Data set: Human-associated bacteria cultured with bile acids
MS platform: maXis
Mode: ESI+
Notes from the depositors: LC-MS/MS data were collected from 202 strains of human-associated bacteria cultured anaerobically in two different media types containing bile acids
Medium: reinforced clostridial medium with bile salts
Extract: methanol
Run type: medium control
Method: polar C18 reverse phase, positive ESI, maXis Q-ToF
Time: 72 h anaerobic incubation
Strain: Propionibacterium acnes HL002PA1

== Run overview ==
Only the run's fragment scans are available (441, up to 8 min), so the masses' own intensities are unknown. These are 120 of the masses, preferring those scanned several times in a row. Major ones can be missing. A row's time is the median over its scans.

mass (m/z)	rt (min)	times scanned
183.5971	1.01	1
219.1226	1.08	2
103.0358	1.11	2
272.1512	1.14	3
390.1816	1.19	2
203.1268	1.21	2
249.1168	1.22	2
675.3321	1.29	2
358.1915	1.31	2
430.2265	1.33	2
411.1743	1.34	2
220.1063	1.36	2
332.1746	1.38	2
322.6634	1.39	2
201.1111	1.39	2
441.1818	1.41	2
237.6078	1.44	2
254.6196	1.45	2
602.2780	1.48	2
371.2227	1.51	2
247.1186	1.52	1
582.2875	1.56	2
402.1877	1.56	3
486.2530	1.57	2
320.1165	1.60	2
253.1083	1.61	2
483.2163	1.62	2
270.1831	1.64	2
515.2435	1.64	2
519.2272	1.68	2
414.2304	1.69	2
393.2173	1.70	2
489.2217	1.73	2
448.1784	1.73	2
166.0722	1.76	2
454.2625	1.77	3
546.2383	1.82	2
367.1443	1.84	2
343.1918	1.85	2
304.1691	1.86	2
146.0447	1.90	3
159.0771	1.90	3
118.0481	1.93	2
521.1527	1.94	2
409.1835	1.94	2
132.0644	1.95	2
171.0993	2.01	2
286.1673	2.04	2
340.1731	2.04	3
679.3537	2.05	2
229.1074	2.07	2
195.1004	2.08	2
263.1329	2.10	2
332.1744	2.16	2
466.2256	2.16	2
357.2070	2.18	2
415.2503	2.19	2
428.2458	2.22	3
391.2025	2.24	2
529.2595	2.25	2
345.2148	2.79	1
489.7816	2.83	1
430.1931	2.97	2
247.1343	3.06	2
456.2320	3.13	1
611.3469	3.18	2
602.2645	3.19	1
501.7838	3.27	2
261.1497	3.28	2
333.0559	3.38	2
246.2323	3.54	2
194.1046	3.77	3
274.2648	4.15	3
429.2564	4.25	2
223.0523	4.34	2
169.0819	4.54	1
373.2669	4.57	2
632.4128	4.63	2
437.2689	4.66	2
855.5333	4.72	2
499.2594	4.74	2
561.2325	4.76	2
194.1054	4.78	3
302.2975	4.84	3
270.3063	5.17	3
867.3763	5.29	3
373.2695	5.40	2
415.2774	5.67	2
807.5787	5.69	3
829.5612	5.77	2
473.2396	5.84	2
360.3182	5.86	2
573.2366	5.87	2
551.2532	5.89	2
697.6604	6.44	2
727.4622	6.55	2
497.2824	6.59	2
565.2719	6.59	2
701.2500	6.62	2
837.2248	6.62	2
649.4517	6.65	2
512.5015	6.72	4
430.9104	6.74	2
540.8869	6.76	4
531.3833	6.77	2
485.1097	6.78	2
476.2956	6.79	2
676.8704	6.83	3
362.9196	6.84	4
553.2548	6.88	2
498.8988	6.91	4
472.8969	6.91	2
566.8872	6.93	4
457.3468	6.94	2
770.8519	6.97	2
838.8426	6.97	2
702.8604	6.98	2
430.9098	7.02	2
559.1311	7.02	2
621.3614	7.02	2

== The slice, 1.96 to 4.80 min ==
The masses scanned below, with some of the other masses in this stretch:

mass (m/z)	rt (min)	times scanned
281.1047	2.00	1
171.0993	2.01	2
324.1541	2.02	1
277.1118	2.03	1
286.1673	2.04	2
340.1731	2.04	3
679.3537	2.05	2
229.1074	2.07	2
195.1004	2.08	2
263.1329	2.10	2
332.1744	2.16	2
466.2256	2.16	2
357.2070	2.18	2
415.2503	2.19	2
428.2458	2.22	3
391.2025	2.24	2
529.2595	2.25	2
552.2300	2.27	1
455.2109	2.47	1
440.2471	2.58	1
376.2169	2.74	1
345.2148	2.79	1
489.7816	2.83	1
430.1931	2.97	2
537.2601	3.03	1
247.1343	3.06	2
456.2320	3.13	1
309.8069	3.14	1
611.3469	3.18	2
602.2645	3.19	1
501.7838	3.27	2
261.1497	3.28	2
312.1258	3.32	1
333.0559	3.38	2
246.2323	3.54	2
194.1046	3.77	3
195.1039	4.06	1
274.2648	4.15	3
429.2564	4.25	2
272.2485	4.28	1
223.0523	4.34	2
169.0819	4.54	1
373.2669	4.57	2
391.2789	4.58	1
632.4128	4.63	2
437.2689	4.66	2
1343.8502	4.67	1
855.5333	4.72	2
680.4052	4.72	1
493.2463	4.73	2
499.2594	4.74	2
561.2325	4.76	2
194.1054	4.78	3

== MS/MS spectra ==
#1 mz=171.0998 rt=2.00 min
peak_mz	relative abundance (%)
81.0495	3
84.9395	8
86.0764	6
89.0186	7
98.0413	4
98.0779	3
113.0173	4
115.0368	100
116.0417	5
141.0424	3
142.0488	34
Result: C7H16NaO3+; most likely C7H16O3 as [M+Na]+. No structure assigned.
Annotated peaks:
m/z 115.0368 C3H8NaO3+ (loss of C4H8)
Ranked candidates for C7H16O3 [M+Na]+:
3-[(2-methylpropan-2-yl)oxy]propane-1,2-diol, CC(C)(C)OCC(O)CO 0.29
2-[(2-methylpropan-2-yl)oxy]propane-1,3-diol, CC(C)(C)OC(CO)CO 0.06
something else 0.65

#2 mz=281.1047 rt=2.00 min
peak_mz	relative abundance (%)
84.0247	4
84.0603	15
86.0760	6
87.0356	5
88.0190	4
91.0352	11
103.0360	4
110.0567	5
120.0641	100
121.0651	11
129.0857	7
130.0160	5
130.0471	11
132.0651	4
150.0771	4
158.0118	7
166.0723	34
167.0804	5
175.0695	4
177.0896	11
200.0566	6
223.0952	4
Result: Likely magnesium adduct ion: MgC11H19N3O2S+.

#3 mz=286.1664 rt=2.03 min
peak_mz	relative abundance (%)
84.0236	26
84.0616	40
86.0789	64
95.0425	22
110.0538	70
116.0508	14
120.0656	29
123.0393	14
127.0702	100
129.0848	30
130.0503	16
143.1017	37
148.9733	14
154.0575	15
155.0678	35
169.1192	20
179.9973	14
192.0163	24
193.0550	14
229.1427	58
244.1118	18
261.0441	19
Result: Tentative composition C15H20N5O+. Another ion of the same compound would help confirm this. Some main peaks are unassigned, so the spectrum may be mixed.

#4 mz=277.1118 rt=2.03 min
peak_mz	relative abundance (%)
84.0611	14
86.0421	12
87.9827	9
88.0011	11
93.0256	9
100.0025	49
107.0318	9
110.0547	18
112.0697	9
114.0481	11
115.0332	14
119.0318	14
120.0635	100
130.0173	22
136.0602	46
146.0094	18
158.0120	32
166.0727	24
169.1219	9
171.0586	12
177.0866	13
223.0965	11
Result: No formula scored well. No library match.

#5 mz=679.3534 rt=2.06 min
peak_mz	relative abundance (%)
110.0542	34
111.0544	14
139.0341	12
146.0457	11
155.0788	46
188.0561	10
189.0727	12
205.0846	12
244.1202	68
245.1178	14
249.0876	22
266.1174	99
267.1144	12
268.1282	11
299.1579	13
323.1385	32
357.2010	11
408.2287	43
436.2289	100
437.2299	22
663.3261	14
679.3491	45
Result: Tentative composition C29H47N10O9+. This scan alone may not settle the call.
Annotated peaks:
m/z 111.0544 C5H7N2O+
m/z 139.0341 C2H7N2O5+
m/z 205.0846 C10H11N3O2+•
m/z 244.1202 C12H14N5O+
m/z 245.1178 C15H17O3+
m/z 266.1174 C17H16NO2+
m/z 268.1282 C12H18N3O4+
m/z 408.2287 C24H30N3O3+
m/z 679.3491 precursor
Ranked candidates for C29H46N10O9 [M+H]+:
CC(C)CC(NC(=O)CNC(=O)C(CCC(N)=O)NC(=O)C(N)Cc1cnc[nH]1)C(=O)N1CCCC1C(=O)NC(CCC(N)=O)C(=O)O 0.25
CC(NC(=O)C(NC(=O)C(Cc1cnc[nH]1)NC(=O)C(N)CCC(N)=O)C(C)C)C(=O)N1CCCC1C(=O)NC(CCC(N)=O)C(=O)O (in silico) 0.04
something else 0.71

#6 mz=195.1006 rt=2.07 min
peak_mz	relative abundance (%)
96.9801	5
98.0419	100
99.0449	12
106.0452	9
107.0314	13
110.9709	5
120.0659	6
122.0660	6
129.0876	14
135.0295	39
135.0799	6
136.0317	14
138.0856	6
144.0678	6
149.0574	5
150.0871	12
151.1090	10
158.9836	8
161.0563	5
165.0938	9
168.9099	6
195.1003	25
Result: Tentative composition C11H15O3+. This scan alone may not settle the call. Some main peaks are unassigned, so the spectrum may be mixed.

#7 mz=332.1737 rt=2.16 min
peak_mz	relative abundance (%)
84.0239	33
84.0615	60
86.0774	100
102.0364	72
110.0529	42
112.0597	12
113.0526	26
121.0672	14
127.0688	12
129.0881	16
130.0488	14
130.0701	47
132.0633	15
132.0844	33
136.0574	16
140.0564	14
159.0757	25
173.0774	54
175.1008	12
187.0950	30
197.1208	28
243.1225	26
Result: Small ions: 159.0757 C6H11N2O3+. No formula scored well. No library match.

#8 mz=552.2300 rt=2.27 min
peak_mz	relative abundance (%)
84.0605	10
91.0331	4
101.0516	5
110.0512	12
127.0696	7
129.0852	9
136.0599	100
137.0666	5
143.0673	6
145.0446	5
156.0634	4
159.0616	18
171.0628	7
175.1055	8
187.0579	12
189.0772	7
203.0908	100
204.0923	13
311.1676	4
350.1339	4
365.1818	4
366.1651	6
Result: Tentatively CC(NC(=O)C(N)CC(=O)O)C(=O)NC(Cc1ccc(O)cc1)C(=O)N1CCCC1C(=O)NC(CO)C(=O)O or a related isomer (C24H33N5O10, [M+H]+). Likely class: Polypeptides. This scan alone may not settle the call.
Annotated peaks:
m/z 136.0599 C4H10NO4+
m/z 187.0579 C6H9N3O4+•
m/z 189.0772 C9H9N4O+
m/z 203.0908 C9H15O5+
m/z 350.1339 C16H20N3O6+
m/z 366.1651 C17H24N3O6+

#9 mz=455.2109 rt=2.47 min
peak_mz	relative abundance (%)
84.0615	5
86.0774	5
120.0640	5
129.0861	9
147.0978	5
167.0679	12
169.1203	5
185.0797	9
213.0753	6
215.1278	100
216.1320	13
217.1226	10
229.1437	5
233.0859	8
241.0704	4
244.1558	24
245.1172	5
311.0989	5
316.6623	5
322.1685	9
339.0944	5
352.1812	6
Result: Tentative composition C20H31N4O8+. This scan alone may not settle the call.
Annotated peaks:
m/z 167.0679 C7H9N3O2+•
m/z 213.0753 C10H13O5+
m/z 217.1226 C14H17O2+
m/z 241.0704 C11H13O6+
m/z 244.1558 C15H20N2O+•
m/z 245.1172 C15H17O3+
m/z 311.0989 C12H15N4O6+
m/z 339.0944 C13H15N4O7+
Ranked candidates for C20H32N4O9 [M+H-H2O]+:
CC(C)C(NC(=O)C(CCC(=O)O)NC(=O)C1CCCN1C(=O)C(N)CCC(=O)O)C(=O)O (in silico) 0.10
something else 0.90

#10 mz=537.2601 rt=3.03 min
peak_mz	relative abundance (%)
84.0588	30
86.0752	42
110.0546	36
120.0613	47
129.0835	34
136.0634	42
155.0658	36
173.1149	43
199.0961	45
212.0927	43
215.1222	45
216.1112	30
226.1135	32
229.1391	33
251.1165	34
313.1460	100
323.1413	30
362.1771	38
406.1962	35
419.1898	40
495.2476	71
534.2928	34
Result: Losses from the precursor: C2H2O to 495.2476. No formula scored well. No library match.

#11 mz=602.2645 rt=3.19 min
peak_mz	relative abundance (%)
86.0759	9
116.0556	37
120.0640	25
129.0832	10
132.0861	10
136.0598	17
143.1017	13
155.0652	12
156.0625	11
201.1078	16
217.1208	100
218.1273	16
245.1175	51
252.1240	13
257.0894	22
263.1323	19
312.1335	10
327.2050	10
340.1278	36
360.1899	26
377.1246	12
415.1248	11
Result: C29H40N5O7S+; most likely C29H39N5O7S as [M+H]+. No structure assigned. This scan alone may not settle the call.
Annotated peaks:
m/z 136.0598 C4H10NO4+
m/z 217.1208 C12H15N3O+•
m/z 245.1175 C15H17O3+
m/z 377.1246 C20H17N4O4+
m/z 415.1248 C19H19N4O7+
Ranked candidates for C29H39N5O7S [M+H]+:
CSCCC(NC(=O)C1CCC(=O)N1)C(=O)N1CCCC1C(=O)NC(Cc1ccccc1)C(=O)N1CCCC1C(=O)O (in silico) 0.20
something else 0.80

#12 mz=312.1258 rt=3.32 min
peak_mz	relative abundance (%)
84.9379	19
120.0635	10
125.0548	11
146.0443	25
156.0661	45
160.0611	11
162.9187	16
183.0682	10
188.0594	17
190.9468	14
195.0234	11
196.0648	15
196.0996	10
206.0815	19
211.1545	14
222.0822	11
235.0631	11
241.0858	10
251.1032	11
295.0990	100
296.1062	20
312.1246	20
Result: Losses from the precursor: NH3 to 295.0990. Small ions: 156.0661 C7H10NO3+. No formula scored well. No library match.

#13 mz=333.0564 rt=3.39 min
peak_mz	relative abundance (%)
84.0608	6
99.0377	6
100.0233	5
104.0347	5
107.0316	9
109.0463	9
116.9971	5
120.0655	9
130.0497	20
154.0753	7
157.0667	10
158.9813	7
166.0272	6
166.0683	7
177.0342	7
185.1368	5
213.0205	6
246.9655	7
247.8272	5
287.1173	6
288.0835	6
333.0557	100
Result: Small ions: 130.0497 C5H8NO3+, 120.0655 C4H10NO3+, 104.0347 C3H6NO3+. No formula scored well. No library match.

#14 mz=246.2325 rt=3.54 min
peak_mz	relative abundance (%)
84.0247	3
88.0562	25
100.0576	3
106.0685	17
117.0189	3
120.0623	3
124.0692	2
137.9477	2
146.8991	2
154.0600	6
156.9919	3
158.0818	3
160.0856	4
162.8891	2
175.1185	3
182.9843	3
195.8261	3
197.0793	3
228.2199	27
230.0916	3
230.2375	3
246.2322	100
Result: No formula scored well. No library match.

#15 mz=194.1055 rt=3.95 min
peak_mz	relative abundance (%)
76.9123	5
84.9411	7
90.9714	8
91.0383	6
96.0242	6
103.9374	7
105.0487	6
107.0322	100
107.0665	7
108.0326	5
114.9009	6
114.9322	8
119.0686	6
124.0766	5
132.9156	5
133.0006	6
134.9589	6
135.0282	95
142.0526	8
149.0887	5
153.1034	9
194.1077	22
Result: Small ions: 124.0766 C7H10NO+. No formula scored well. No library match.

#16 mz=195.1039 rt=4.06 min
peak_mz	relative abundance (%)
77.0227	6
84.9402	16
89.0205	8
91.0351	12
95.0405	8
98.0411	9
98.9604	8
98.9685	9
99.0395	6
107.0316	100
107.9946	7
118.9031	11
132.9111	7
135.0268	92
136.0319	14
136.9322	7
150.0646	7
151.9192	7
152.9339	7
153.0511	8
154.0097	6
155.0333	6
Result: Small ions: 77.0227 C2H5O3+. No formula scored well. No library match.

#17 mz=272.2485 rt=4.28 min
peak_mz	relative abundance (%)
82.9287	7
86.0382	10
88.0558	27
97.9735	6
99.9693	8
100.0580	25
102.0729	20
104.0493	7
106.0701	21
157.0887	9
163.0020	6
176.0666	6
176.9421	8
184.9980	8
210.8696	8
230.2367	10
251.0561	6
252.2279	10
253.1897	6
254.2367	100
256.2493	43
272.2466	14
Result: Losses from the precursor: H2O to 254.2367. No formula scored well. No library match.

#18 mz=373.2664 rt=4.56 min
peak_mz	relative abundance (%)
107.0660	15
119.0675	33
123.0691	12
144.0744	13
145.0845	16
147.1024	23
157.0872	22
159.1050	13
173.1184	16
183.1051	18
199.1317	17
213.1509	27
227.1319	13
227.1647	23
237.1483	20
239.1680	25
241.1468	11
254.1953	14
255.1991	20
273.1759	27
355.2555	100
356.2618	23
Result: Losses from the precursor: H2O to 355.2555. Small ions: 147.1024 C7H15O3+. No formula scored well. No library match.

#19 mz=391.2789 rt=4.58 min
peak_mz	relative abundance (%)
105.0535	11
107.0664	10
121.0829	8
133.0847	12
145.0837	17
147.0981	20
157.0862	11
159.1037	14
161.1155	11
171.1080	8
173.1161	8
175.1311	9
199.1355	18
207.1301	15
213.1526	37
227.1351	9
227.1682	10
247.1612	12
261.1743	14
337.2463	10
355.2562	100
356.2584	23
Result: Losses from the precursor: 2 H2O to 355.2562, 3 H2O to 337.2463. Small ions: 157.0862 C8H13O3+. No formula scored well. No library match.

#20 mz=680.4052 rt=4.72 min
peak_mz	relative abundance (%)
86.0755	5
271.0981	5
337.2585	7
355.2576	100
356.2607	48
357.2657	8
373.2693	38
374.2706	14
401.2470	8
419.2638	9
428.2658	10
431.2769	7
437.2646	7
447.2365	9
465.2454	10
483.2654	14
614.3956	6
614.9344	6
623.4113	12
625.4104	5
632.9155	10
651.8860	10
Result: Tentative composition C36H58NO11+. This scan alone may not settle the call. Some main peaks are unassigned, so the spectrum may be mixed.

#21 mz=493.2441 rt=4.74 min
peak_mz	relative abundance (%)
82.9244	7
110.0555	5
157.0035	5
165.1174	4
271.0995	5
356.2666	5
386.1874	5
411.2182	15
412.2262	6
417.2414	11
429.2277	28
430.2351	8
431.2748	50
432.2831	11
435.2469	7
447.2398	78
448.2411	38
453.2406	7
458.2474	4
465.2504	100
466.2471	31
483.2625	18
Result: Tentative composition C27H33N4O5+. This scan alone may not settle the call.
Annotated peaks:
m/z 386.1874 C24H24N3O2+
m/z 417.2414 C26H31N3O2+•
m/z 429.2277 C26H29N4O2+ (loss of CH2O2 + H2O)
m/z 447.2398 C26H31N4O3+ (loss of CH2O2)
m/z 453.2406 C26H33N2O5+ (loss of CN2)
m/z 465.2504 C26H33N4O4+ (loss of CO)

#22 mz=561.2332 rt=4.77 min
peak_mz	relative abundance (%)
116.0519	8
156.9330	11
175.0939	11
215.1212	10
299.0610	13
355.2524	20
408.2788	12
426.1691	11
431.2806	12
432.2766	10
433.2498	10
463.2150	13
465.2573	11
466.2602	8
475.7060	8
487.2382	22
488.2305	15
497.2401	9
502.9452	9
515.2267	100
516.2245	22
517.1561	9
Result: Tentative composition C29H37O11+. This scan alone may not settle the call. Some main peaks are unassigned, so the spectrum may be mixed.

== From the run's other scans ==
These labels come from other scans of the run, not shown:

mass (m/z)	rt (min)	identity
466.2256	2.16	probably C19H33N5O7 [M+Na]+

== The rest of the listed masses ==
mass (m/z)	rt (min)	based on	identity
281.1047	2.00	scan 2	probably a magnesium adduct ion
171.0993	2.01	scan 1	probably C7H16O3 [M+Na]+
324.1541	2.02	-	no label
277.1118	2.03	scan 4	no label
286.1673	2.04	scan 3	tentatively C15H20N5O+ (the spectrum may be mixed)
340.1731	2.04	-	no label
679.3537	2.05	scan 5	tentatively C29H47N10O9+
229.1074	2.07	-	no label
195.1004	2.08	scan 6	tentatively C11H15O3+ (the spectrum may be mixed)
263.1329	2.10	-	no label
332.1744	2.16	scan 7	no label
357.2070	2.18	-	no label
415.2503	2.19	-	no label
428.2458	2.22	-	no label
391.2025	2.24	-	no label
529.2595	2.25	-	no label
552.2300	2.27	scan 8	tentatively CC(NC(=O)C(N)CC(=O)O)C(=O)NC(Cc1ccc(O)cc1)C(=O)N1CCCC1C(=O)NC(CO)C(=O)O or an isomer, C24H33N5O10 [M+H]+
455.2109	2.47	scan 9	tentatively C20H31N4O8+
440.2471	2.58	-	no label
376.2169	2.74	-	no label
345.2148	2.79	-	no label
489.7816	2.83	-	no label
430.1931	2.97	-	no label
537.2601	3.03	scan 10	no label
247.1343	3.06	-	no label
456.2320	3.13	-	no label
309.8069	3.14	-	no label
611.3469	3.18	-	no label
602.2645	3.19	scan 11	probably C29H39N5O7S [M+H]+
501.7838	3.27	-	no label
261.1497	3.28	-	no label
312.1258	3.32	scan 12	no label
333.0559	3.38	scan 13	no label
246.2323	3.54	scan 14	no label
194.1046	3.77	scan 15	no label
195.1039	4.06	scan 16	no label
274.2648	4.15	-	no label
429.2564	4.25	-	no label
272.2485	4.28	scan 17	no label
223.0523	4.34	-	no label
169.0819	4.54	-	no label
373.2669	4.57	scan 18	no label
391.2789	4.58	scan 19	no label
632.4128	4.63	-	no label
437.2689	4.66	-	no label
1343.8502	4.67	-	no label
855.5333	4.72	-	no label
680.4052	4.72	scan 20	tentatively C36H58NO11+ (the spectrum may be mixed)
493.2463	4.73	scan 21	tentatively C27H33N4O5+
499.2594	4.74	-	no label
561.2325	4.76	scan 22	tentatively C29H37O11+ (the spectrum may be mixed)
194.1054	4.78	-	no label